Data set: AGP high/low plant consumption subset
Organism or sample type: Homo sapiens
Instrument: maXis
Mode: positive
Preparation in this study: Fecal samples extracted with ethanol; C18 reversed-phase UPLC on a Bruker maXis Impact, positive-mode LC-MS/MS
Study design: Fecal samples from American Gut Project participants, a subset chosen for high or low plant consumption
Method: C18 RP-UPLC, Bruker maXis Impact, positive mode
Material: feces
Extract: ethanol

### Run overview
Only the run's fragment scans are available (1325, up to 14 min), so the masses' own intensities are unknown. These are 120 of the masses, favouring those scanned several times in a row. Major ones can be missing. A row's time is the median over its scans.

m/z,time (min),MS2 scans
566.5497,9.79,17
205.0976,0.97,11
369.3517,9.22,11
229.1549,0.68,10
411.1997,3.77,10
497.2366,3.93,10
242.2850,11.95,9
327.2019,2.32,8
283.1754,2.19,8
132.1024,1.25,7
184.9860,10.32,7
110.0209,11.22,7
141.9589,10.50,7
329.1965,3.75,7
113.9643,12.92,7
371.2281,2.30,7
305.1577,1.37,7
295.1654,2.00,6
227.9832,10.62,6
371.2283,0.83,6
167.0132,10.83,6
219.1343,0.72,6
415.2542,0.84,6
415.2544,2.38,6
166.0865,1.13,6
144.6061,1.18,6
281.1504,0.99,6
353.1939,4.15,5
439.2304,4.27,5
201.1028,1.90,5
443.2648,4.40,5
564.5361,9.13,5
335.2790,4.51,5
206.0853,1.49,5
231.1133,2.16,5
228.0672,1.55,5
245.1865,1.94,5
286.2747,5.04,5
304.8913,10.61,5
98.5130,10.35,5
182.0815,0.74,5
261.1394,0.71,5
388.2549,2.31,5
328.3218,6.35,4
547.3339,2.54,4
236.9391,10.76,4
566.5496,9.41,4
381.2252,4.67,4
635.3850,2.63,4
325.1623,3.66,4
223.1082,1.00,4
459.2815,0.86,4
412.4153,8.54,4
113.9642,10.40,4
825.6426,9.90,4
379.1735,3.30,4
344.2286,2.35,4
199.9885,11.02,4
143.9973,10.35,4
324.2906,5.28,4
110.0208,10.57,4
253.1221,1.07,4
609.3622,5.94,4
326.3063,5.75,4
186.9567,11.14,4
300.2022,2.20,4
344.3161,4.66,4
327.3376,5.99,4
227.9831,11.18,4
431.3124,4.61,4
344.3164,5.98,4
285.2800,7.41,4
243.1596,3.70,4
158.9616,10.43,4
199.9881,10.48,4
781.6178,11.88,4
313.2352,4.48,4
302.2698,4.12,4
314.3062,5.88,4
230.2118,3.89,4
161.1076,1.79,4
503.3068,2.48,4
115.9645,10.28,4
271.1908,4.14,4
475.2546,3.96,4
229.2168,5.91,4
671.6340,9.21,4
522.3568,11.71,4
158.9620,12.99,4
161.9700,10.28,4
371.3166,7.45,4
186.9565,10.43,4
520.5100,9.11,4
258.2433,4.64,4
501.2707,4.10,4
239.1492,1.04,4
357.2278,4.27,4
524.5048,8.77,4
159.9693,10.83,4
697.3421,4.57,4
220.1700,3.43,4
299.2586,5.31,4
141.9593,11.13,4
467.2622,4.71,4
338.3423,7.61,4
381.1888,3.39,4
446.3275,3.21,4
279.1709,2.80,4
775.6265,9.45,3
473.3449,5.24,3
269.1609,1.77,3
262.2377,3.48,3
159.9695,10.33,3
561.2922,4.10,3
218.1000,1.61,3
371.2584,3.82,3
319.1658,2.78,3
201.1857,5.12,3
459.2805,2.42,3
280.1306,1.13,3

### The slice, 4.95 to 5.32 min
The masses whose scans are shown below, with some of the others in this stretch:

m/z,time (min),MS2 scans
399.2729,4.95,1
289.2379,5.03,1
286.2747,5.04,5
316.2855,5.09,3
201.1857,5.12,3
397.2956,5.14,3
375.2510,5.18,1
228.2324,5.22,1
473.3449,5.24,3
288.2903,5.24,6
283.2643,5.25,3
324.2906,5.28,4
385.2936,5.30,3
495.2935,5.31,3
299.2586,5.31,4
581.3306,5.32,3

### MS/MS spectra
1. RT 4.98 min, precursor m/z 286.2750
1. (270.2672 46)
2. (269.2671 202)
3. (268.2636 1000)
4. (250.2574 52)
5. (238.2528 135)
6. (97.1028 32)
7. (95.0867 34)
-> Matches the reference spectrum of SPB 17:1;O2: C17H35NO2, ion [M+H]+. Class: sphingoid base.
Assigned peaks:
  238.2528 = C16H32N+
  268.2636 = C17H34NO+

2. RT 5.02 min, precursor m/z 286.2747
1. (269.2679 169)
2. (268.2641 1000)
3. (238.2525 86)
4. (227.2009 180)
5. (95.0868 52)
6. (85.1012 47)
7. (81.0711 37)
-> [M+H]+ of C17H35NO2; a weak lead is 1-aminoheptadec-3-ene-1,2-diol, CCCCCCCCCCCCCC=CC(O)C(N)O or something close to it.
Assigned peaks:
  85.1012 = C6H13+
  227.2009 = C14H27O2+
  238.2525 = C16H32N+
  268.2641 = C17H34NO+

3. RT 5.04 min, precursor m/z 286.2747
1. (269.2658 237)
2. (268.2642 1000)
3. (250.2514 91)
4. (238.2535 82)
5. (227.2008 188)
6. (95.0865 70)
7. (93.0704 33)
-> [M+H]+ of C17H35NO2; a weak lead is 1-aminoheptadec-3-ene-1,2-diol, CCCCCCCCCCCCCC=CC(O)C(N)O or something close to it.
Assigned peaks:
  95.0865 = C7H11+
  227.2008 = C14H27O2+
  238.2535 = C16H32N+
  268.2642 = C17H34NO+

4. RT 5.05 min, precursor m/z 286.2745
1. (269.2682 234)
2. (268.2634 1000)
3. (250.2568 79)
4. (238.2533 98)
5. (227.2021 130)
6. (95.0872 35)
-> The ion is C17H36NO2+. This scan alone may not settle the call.
Assigned peaks:
  238.2533 = C16H32N+
  268.2634 = C17H34NO+

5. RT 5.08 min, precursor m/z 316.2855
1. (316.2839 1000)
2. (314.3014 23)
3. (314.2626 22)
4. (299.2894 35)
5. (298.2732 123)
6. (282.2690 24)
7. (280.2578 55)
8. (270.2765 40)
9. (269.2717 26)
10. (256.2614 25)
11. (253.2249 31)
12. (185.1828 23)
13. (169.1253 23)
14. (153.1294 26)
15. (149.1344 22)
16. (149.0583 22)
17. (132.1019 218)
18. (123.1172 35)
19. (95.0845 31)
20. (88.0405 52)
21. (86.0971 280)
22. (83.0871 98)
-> Likely formula C18H37NO3 ([M+H]+, ion C18H38NO3+).
Assigned peaks:
  86.0971 = C5H12N+
  88.0405 = C3H6NO2+
  123.1172 = C9H15+
  132.1019 = C6H14NO2+
  316.2839 = C18H38NO3+ precursor

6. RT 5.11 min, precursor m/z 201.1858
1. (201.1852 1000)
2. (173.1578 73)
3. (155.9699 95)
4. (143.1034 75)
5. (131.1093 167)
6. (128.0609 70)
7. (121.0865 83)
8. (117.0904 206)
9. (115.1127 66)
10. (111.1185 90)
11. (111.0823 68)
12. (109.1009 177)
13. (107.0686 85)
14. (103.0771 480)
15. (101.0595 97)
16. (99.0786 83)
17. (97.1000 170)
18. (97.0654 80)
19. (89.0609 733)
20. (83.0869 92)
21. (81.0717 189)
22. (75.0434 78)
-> Best ion formula, uncertain: C12H25O2+.

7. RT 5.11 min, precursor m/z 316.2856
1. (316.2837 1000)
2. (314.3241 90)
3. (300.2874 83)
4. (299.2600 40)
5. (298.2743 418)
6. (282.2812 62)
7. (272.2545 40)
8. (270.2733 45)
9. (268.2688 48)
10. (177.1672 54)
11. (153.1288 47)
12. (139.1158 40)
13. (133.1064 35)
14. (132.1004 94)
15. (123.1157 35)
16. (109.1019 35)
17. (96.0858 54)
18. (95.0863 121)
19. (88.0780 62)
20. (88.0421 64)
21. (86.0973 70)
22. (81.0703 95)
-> The ion is C18H38NO3+.
Assigned peaks:
  81.0703 = C6H9+
  86.0973 = C5H12N+
  95.0863 = C7H11+
  109.1019 = C8H13+
  298.2743 = C18H36NO2+
  299.2600 = C18H35O3+
  316.2837 = C18H38NO3+ precursor

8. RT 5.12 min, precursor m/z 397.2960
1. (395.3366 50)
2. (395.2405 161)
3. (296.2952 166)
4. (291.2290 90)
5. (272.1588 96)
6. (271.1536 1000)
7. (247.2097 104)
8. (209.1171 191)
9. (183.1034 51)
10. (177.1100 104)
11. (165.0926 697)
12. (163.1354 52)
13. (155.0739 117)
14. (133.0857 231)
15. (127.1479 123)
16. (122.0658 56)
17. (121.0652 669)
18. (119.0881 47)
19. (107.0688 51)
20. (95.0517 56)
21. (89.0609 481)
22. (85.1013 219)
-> Best ion formula, uncertain: C23H41O5+. This scan alone may not settle the call.
Assigned peaks:
  85.1013 = C6H13+
  121.0652 = C8H9O+
  127.1479 = C9H19+
  209.1171 = C12H17O3+
  271.1536 = C14H23O5+

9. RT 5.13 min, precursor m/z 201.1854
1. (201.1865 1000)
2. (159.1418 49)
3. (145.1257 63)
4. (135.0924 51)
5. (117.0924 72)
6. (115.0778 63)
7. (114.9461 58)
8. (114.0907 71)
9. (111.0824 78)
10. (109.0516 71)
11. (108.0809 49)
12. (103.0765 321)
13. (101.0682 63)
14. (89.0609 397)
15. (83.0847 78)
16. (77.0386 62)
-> Likely formula C12H24O2 ([M+H]+, ion C12H25O2+).

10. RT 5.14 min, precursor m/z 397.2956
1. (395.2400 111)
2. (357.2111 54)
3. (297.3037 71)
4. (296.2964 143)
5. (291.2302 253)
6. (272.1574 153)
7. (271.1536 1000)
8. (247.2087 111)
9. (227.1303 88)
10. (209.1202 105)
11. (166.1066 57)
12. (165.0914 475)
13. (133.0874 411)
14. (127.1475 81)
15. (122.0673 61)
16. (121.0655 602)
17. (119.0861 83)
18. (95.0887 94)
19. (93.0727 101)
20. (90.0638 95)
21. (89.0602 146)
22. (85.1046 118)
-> Best ion formula, uncertain: C23H41O5+. This scan alone may not settle the call.
Assigned peaks:
  119.0861 = C9H11+
  121.0655 = C8H9O+
  127.1475 = C9H19+
  165.0914 = C10H13O2+
  271.1536 = C14H23O5+

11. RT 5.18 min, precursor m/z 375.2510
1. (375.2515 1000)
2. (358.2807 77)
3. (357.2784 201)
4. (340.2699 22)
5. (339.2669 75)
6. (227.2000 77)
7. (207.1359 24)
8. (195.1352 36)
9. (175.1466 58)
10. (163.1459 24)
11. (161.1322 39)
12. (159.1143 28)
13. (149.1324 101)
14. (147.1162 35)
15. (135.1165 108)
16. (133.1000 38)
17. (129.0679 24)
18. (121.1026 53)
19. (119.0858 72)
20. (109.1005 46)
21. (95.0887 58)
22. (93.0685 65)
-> Best ion formula, uncertain: C21H36NaO4+.
Assigned peaks:
  109.1005 = C8H13+
  119.0858 = C9H11+
  135.1165 = C10H15+
  147.1162 = C11H15+
  149.1324 = C11H17+
  161.1322 = C12H17+
  195.1352 = C10H20NaO2+
  207.1359 = C11H20NaO2+
  227.2000 = C14H27O2+
  375.2515 = C21H36NaO4+ precursor

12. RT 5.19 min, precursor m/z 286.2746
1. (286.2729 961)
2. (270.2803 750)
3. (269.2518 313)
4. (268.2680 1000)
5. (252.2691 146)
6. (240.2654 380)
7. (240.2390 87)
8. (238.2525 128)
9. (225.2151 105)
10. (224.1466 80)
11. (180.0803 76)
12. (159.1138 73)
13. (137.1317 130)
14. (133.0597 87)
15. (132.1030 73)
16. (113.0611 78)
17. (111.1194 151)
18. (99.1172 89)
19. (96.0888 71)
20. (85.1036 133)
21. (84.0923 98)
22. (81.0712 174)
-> The ion is C17H36NO2+.

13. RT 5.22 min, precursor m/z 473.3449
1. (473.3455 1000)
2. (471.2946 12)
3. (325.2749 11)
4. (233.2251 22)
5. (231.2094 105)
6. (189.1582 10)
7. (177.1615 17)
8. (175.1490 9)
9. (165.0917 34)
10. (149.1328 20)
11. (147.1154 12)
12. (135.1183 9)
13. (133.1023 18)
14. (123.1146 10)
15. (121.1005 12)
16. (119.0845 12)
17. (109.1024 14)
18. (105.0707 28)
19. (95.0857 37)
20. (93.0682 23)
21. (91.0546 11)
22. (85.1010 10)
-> By mass alone: 165.0917 C10H13O2+, 149.1328 C11H17+, 105.0707 C8H9+, 95.0857 C7H11+, 91.0546 C7H7+, 85.1010 C6H13+. Candidate ion formulas, none certain: C24H50NaO7+ 0.18. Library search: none.

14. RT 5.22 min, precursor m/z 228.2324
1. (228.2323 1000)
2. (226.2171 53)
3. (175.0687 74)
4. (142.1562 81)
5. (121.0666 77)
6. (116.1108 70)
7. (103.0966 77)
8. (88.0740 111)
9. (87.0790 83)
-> Best ion formula, uncertain: C14H30NO+.

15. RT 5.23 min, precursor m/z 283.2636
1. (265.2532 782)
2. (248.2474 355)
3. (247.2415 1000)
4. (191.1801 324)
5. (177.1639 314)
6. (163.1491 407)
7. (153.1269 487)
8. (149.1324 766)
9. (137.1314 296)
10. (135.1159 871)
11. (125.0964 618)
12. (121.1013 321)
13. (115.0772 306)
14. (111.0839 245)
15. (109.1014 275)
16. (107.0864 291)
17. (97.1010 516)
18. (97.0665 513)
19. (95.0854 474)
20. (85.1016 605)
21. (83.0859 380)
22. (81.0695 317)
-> The ion is C18H35O2+.
Assigned peaks:
  81.0695 = C6H9+
  83.0859 = C6H11+
  85.1016 = C6H13+
  95.0854 = C7H11+
  97.1010 = C7H13+
  107.0864 = C8H11+
  109.1014 = C8H13+
  121.1013 = C9H13+
  125.0964 = C8H13O+
  149.1324 = C11H17+
  153.1269 = C10H17O+
  247.2415 = C18H31+
  265.2532 = C18H33O+

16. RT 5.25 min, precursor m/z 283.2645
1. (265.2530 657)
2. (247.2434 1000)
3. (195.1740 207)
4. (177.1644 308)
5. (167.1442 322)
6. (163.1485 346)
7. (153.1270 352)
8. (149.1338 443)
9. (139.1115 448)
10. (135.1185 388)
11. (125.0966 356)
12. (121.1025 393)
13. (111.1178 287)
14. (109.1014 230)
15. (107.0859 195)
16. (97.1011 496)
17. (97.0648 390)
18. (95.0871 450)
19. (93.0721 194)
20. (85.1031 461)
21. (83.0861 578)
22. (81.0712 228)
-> The ion is C18H35O2+.
Assigned peaks:
  83.0861 = C6H11+
  97.0648 = C6H9O+
  97.1011 = C7H13+
  107.0859 = C8H11+
  109.1014 = C8H13+
  111.1178 = C8H15+
  125.0966 = C8H13O+
  139.1115 = C9H15O+
  149.1338 = C11H17+
  153.1270 = C10H17O+
  167.1442 = C11H19O+
  195.1740 = C13H23O+
  247.2434 = C18H31+
  265.2530 = C18H33O+

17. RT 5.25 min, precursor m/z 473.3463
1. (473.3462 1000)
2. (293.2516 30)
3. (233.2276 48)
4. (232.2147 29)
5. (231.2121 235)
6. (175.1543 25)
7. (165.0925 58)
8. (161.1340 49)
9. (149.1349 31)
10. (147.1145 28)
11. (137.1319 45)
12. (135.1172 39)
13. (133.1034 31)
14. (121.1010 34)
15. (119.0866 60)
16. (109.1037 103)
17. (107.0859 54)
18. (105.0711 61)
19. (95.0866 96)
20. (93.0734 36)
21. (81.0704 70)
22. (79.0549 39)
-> By mass alone: 135.1172 C10H15+, 121.1010 C9H13+, 107.0859 C8H11+, 81.0704 C6H9+, 79.0549 C6H7+. No confident formula. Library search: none.

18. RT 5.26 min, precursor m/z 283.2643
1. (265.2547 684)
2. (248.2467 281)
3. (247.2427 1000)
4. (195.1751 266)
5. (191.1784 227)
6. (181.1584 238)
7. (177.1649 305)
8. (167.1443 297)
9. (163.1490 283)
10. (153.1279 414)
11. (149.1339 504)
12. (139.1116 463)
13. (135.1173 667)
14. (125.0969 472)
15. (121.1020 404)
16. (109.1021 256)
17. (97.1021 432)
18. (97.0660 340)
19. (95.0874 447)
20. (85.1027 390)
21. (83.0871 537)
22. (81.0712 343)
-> The ion is C18H35O2+. This scan alone may not settle the call.
Assigned peaks:
  97.1021 = C7H13+
  109.1021 = C8H13+
  121.1020 = C9H13+
  125.0969 = C8H13O+
  135.1173 = C10H15+
  139.1116 = C9H15O+
  153.1279 = C10H17O+
  167.1443 = C11H19O+
  181.1584 = C12H21O+
  195.1751 = C13H23O+
  247.2427 = C18H31+

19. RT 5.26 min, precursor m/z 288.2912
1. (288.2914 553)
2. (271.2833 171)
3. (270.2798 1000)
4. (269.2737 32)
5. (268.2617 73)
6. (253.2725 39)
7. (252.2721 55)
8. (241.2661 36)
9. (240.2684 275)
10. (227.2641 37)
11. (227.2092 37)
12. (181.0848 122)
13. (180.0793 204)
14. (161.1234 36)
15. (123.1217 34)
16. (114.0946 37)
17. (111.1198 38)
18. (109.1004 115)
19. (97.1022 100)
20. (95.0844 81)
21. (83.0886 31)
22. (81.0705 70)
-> Likely formula C17H37NO2 ([M+H]+, ion C17H38NO2+). This scan alone may not settle the call.
Assigned peaks:
  81.0705 = C6H9+
  97.1022 = C7H13+
  109.1004 = C8H13+
  240.2684 = C16H34N+
  270.2798 = C17H36NO+
  288.2914 = C17H38NO2+ precursor

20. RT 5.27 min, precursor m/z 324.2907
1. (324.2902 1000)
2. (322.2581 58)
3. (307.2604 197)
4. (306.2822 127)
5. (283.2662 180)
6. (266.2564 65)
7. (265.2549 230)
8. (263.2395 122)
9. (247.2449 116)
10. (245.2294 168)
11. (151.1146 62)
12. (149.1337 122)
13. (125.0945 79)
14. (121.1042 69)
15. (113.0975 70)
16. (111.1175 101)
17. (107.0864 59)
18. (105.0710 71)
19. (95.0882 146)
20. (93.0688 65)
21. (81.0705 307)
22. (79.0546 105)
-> The ion is C20H38NO2+.

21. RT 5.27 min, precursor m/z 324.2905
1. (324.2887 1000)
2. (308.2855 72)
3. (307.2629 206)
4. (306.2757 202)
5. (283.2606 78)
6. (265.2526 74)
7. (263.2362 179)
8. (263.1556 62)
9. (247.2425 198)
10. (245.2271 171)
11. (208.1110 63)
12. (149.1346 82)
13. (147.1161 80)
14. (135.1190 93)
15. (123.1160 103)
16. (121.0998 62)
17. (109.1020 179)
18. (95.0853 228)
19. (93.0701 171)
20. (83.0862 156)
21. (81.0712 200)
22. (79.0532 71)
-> The ion is C20H38NO2+.

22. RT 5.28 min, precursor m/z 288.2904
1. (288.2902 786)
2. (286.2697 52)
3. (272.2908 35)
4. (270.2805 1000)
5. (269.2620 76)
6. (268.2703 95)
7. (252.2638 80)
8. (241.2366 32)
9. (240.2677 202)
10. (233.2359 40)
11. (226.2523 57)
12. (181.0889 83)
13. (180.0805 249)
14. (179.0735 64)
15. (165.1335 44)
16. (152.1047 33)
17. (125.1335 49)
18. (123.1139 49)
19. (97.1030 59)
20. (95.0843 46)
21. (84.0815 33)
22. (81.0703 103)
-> Likely formula C17H37NO2 ([M+H]+, ion C17H38NO2+).
Assigned peaks:
  81.0703 = C6H9+
  125.1335 = C9H17+
  270.2805 = C17H36NO+
  288.2902 = C17H38NO2+ precursor

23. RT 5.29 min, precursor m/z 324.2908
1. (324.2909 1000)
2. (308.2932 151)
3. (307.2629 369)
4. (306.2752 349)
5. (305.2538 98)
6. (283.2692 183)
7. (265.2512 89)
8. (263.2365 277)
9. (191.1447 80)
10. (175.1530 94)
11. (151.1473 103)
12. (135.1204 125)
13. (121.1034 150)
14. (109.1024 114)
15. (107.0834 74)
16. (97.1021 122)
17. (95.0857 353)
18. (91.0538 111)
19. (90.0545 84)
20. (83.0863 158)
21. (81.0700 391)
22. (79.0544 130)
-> The ion is C20H38NO2+.

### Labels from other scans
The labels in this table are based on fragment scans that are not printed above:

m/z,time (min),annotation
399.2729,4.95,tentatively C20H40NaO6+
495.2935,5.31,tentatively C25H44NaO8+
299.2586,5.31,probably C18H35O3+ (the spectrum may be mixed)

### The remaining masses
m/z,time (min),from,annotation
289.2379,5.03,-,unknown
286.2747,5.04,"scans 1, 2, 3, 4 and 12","putatively SPB 17:1;O2, C17H35NO2 [M+H]+"
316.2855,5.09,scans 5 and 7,probably C18H37NO3 [M+H]+
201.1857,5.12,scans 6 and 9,probably C12H24O2 [M+H]+
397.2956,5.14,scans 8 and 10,tentatively C23H41O5+
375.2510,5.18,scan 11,tentatively C21H36NaO4+
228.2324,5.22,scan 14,tentatively C14H30NO+
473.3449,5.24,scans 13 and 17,unknown
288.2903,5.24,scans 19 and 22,probably C17H37NO2 [M+H]+
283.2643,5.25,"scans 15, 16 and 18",C18H35O2+
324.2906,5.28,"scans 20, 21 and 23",probably C20H38NO2+
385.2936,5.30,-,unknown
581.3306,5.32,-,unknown